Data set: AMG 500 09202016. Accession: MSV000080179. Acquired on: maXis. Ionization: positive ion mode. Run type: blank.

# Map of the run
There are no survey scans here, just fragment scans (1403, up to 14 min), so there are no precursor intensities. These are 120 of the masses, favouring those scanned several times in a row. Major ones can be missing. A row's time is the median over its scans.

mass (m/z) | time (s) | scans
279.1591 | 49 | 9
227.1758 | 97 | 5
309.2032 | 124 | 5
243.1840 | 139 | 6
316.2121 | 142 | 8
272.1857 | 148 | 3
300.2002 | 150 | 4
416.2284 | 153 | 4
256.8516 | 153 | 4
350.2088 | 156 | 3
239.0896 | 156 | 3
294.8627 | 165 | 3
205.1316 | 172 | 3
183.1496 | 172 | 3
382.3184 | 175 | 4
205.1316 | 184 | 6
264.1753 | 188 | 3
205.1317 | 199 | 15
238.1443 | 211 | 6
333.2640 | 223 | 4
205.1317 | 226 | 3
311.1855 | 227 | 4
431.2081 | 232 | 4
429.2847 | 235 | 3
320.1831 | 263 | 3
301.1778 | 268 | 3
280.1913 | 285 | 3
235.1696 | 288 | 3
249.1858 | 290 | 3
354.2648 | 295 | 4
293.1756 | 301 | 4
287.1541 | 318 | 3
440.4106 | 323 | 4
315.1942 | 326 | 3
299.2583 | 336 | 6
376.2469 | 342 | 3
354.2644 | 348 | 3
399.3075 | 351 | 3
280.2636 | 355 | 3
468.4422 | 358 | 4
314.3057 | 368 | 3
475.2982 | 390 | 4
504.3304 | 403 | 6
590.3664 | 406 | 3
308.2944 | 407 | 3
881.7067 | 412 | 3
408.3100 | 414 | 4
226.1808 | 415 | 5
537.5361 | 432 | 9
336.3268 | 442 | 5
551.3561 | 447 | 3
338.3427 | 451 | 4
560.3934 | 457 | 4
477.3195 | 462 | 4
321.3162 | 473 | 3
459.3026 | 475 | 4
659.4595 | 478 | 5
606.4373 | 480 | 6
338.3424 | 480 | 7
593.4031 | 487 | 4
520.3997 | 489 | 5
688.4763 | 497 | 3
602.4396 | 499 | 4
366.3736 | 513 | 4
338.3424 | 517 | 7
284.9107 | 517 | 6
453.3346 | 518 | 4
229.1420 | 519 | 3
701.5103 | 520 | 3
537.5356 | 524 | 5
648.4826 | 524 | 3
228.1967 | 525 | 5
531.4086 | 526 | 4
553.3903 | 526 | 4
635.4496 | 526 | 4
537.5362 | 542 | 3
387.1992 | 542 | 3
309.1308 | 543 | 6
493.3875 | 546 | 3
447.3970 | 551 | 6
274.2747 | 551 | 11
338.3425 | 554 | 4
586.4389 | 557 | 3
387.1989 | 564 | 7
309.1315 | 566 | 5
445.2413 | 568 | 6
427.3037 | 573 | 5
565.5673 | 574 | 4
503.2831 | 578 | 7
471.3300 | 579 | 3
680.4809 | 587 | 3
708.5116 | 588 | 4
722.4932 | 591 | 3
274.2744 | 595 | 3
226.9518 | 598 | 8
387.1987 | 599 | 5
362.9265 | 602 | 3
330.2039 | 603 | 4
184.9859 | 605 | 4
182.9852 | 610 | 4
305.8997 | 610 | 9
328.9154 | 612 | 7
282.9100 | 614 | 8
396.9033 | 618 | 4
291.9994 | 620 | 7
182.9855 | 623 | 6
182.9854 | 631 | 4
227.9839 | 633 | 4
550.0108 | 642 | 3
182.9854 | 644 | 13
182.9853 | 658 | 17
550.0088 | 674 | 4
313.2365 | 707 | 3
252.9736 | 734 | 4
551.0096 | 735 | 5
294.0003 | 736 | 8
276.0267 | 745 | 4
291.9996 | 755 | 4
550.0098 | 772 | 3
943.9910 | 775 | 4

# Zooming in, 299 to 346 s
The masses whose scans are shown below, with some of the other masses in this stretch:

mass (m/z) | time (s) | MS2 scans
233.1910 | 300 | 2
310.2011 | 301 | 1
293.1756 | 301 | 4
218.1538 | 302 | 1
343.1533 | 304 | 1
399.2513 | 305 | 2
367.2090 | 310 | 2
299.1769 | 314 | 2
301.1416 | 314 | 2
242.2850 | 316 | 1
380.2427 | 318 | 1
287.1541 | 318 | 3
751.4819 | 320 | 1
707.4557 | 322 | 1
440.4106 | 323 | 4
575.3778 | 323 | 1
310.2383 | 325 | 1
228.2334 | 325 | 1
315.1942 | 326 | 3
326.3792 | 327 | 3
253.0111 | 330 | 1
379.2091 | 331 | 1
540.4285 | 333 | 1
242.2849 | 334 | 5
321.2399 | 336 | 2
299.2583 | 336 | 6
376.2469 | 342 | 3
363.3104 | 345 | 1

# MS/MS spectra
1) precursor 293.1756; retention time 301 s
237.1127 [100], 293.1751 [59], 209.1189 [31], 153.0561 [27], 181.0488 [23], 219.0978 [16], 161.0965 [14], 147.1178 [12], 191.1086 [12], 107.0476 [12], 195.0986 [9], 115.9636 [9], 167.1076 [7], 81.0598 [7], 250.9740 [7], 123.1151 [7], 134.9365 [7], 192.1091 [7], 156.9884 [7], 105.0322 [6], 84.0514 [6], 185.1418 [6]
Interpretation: Likely formula C17H24O4 ([M+H]+, ion C17H25O4+). This scan alone may not settle the call.
Fragment ions:
- 293.1751 C17H25O4+ precursor
- 237.1127 C13H17O4+
- 181.0488 C9H9O4+
- 161.0965 C11H13O+

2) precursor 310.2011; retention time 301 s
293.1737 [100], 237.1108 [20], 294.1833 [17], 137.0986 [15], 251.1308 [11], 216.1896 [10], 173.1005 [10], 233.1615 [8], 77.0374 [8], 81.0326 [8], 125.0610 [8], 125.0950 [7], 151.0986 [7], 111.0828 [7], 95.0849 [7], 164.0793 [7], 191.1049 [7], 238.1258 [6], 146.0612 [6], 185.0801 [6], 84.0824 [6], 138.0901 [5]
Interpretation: Appears at about the same time as scan 1, and the two masses fit one molecule, C17H24O4, as [M+H]+ there and [M+NH4]+ here. That would make the ion C17H28NO4+.
Fragment ions:
- 294.1833 C17H26O4+•
- 293.1737 C17H25O4+
- 237.1108 C13H17O4+
- 185.0801 C9H13O4+
- 138.0901 C8H12NO+
- 125.0950 C8H13O+
- 95.0849 C7H11+
- 81.0326 C5H5O+
- 77.0374 C6H5+

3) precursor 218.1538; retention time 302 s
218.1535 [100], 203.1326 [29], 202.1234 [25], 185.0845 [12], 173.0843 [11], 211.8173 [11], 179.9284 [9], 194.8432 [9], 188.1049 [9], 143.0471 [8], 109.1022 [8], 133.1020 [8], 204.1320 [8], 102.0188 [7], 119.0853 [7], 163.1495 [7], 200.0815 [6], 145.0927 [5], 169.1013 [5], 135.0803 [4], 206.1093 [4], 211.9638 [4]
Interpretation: Likely formula C14H19NO ([M+H]+, ion C14H20NO+).

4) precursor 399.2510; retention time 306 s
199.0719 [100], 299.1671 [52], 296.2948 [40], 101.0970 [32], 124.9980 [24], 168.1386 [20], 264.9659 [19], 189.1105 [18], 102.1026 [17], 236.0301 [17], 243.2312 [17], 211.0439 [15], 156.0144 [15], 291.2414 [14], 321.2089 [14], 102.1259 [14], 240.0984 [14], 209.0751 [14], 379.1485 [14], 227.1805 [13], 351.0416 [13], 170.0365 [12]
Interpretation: Tentatively Tri(butoxyethyl)phosphate, CCCCOCCOP(=O)(OCCOCCCC)OCCOCCCC (C18H39O7P, [M+H]+). Much of the strong signal is not assigned to this ion.

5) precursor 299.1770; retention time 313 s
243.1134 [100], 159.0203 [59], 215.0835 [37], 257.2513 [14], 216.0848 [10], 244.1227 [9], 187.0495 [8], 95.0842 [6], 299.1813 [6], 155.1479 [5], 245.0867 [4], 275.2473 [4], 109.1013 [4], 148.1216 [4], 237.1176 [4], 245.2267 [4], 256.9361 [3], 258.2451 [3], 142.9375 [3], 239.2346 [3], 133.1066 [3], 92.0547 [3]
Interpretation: Tentative composition C16H28O3P+.
Candidates for C16H27O3P [M+H]+, with the chance of each:
- [hexoxy(2-methylpropoxy)phosphoryl]benzene, CCCCCCOP(=O)(OCC(C)C)c1ccccc1 (0.20)
- [2-methylpentoxy(2-methylpropoxy)phosphoryl]benzene, CCCC(C)COP(=O)(OCC(C)C)c1ccccc1 (0.11)
- [butoxy(hexoxy)phosphoryl]benzene, CCCCCCOP(=O)(OCCCC)c1ccccc1 (0.09)
- something else (0.60)
Fragment ions:
- 243.1134 C12H20O3P+
- 215.0835 C10H16O3P+
- 159.0203 C6H8O3P+

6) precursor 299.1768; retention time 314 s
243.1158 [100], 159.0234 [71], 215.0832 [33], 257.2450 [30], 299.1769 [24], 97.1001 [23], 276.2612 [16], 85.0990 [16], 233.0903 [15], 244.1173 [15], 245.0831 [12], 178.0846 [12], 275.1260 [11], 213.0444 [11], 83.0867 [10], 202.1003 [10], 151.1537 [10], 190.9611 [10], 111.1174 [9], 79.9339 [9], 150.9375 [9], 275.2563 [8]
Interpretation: Low-mass fragments fit 111.1174 C8H15+, 97.1001 C7H13+. No confident formula. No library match.

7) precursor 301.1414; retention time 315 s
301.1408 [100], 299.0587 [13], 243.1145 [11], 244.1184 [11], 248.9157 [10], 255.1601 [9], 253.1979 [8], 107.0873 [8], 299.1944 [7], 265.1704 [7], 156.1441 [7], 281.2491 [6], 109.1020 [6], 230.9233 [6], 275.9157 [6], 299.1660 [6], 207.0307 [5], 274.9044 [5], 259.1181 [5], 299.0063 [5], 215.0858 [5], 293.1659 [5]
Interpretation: Tentative composition C16H22NaO4+. Another ion of the same compound would help confirm this.

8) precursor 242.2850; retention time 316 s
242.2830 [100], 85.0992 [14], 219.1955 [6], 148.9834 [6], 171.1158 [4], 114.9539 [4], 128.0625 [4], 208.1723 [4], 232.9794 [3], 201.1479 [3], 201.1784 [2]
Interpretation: Tentative composition C16H36N+.

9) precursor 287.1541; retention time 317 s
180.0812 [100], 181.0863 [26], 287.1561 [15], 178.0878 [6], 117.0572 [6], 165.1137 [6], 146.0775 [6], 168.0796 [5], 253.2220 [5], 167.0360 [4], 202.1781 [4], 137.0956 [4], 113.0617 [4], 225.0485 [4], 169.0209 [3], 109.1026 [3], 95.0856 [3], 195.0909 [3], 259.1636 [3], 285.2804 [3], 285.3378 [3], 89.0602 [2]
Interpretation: Tentative composition C20H19N2+. This scan alone may not settle the call.
Fragment ions:
- 287.1561 C20H19N2+ precursor
- 180.0812 C13H10N+
- 168.0796 C12H10N+

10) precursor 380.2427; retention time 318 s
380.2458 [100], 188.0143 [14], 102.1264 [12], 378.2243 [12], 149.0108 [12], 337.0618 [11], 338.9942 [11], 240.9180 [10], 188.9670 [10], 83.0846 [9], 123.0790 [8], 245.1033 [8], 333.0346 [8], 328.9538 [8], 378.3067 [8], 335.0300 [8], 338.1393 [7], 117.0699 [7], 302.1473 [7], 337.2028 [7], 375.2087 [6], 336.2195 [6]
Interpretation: Low-mass fragments fit 117.0699 C9H9+, 83.0846 C6H11+. No confident formula. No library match.

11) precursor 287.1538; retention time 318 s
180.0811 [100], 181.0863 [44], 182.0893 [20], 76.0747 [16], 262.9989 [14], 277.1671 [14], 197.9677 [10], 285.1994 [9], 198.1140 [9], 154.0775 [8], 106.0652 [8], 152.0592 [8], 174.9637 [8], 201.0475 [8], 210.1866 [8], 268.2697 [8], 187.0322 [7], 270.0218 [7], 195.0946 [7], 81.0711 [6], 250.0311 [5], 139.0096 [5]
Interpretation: Tentative composition C20H19N2+. This scan alone may not settle the call.

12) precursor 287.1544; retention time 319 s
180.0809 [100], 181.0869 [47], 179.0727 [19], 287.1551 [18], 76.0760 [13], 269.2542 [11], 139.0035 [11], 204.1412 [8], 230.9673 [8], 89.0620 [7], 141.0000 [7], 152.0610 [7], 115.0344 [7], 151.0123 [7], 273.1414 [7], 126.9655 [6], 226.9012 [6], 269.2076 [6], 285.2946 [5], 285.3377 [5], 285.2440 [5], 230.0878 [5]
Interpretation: Likely formula C20H18N2 ([M+H]+, ion C20H19N2+).
Fragment ions:
- 287.1551 C20H19N2+ precursor
- 180.0809 C13H10N+
- 179.0727 C13H9N+•

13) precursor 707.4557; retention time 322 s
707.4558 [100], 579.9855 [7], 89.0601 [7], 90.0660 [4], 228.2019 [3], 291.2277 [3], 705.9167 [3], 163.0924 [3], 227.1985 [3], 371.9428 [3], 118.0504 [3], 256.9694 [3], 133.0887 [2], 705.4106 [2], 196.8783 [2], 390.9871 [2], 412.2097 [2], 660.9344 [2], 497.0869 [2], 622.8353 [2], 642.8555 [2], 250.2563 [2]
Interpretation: Low-mass fragments fit 118.0504 C4H8NO3+, 89.0601 C4H9O2+. Commonly read as 89.0601 (polyethylene glycol unit), though other structures fit. No confident formula. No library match.

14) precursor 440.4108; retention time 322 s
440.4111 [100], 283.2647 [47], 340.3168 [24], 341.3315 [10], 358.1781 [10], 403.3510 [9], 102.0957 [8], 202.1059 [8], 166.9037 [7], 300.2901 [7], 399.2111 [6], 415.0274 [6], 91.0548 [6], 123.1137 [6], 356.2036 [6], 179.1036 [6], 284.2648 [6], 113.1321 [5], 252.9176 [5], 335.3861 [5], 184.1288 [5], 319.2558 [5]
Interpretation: Low-mass fragments fit 113.1321 C8H17+, 91.0548 C7H7+. No confident formula. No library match.

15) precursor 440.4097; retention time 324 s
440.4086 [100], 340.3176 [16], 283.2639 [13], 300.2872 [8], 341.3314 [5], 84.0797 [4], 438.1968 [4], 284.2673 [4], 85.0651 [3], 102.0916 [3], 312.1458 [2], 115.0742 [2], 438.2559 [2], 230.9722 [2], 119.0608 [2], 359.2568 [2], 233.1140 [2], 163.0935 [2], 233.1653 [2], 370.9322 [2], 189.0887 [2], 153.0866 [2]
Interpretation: Low-mass fragments fit 102.0916 C5H12NO+, 85.0651 C5H9O+, 84.0797 C5H10N+. Commonly read as 84.0797 (lysine or pipecolate immonium), though other structures fit. No confident formula. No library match.

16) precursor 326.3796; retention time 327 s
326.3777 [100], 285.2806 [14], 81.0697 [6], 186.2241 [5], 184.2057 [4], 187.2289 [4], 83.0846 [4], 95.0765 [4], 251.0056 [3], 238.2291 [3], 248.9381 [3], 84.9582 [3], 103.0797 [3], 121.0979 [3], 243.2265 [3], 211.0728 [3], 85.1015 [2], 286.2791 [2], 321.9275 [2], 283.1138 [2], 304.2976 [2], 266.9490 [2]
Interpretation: Tentative composition C22H48N+. This scan alone may not settle the call.

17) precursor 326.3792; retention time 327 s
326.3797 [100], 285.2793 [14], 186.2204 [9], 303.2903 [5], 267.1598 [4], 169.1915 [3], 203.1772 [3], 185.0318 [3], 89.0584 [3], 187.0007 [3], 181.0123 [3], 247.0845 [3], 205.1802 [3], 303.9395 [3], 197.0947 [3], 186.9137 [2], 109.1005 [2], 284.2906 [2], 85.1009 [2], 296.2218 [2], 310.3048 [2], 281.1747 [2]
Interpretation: Tentative composition C22H48N+. This scan alone may not settle the call.

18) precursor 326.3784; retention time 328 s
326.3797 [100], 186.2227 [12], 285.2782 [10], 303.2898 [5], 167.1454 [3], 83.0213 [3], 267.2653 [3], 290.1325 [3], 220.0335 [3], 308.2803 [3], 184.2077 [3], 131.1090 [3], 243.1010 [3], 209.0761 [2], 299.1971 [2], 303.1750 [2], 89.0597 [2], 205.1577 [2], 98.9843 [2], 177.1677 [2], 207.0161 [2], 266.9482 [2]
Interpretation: Tentative composition C22H48N+.

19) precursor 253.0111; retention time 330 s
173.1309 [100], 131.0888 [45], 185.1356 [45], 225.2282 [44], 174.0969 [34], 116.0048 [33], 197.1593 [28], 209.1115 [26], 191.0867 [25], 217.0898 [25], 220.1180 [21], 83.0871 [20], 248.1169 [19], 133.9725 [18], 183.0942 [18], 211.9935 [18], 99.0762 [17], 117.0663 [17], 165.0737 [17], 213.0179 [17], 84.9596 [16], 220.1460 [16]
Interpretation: No confident formula. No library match.

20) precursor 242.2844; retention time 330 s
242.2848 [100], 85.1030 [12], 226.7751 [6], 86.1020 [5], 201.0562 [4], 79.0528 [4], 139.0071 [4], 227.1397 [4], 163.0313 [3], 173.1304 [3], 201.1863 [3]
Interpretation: The ion is C16H36N+.

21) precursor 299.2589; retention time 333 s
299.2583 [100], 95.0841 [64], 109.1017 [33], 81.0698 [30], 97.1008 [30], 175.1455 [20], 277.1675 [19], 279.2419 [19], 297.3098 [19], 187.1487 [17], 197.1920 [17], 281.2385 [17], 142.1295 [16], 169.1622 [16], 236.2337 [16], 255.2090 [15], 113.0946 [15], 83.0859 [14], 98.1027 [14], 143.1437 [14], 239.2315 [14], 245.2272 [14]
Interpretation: The ion is C18H35O3+.

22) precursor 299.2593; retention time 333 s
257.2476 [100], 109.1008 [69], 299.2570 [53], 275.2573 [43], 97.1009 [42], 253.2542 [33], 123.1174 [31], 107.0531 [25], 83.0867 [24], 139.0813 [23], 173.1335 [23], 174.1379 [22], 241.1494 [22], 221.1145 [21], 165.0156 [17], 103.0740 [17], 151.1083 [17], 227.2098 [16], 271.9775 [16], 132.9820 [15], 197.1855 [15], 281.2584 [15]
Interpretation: Tentative composition C18H35O3+.

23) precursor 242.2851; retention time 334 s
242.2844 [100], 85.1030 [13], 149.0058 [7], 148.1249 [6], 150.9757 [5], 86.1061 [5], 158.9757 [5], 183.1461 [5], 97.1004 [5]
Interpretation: Tentative composition C16H36N+.

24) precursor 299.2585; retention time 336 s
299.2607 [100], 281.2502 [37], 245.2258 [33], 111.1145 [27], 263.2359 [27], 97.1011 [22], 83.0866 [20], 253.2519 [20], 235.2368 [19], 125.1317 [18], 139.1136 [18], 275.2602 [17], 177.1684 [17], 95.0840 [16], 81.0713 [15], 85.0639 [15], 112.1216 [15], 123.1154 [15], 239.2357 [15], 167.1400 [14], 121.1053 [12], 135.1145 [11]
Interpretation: Precursor loses 2 H2O to 263.2359, CH2O2 to 253.2519, 3 H2O to 245.2258, C2H4O2 to 239.2357. Low-mass fragments fit 125.1317 C9H17+, 97.1011 C7H13+. No confident formula. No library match.

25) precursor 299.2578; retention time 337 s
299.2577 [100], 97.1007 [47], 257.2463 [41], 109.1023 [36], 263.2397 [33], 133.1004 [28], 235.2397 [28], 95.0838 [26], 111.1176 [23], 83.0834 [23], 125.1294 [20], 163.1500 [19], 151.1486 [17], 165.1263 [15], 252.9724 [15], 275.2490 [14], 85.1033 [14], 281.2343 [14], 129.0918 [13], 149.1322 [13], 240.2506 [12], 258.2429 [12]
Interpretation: The ion is C18H35O3+.

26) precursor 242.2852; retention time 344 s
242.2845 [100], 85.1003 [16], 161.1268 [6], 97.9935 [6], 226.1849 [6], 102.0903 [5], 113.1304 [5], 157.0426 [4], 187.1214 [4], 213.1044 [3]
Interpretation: Tentative composition C16H36N+.

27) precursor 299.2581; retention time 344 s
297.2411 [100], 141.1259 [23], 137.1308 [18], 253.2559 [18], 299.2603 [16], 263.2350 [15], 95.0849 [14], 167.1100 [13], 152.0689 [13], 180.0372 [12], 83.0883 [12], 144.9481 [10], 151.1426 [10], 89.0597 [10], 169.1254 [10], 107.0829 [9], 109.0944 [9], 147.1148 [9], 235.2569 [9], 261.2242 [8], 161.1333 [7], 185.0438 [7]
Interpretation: Likely formula C18H34O3 ([M+H]+, ion C18H35O3+).

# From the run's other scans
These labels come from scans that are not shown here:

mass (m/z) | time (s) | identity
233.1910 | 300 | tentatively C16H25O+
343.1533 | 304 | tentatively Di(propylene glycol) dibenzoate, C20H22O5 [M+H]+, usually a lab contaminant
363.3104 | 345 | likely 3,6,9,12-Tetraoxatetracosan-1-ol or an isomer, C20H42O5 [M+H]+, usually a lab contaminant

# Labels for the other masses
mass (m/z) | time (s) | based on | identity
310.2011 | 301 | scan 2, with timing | probably [M+NH4]+ of the molecule that gives 293.1756 (C17H24O4)
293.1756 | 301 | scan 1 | probably C17H24O4 [M+H]+
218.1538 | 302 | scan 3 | probably C14H19NO [M+H]+
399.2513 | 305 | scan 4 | tentatively Tri(butoxyethyl)phosphate, C18H39O7P [M+H]+ (the spectrum may be mixed), usually a lab contaminant
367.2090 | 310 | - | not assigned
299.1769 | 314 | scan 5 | tentatively C16H28O3P+
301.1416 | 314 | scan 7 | tentatively C16H22NaO4+
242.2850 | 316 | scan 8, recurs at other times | tentatively C16H36N+ (perhaps background, or a peak's tail)
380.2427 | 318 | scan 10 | not assigned
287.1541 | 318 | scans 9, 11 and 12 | probably C20H18N2 [M+H]+
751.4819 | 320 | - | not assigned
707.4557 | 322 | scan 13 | not assigned
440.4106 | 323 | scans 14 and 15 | not assigned
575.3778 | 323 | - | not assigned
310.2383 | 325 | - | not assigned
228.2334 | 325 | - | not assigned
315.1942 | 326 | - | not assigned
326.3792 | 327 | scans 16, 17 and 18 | tentatively C22H48N+
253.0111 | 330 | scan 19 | not assigned
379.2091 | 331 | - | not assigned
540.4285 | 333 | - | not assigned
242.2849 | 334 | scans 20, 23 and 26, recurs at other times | probably C16H36N+ (perhaps background, or a peak's tail)
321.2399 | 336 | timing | probably [M+Na]+ of the molecule that gives 299.2583 (C18H34O3)
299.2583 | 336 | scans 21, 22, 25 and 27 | probably C18H34O3 [M+H]+
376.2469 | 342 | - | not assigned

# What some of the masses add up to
- At 301 s, 2 masses probably come from one molecule, C17H24O4: 293.1756 [M+H]+ and 310.2011 [M+NH4]+.
- At 336 s, 2 masses probably come from one molecule, C18H34O3: 299.2583 [M+H]+ and 321.2399 [M+Na]+.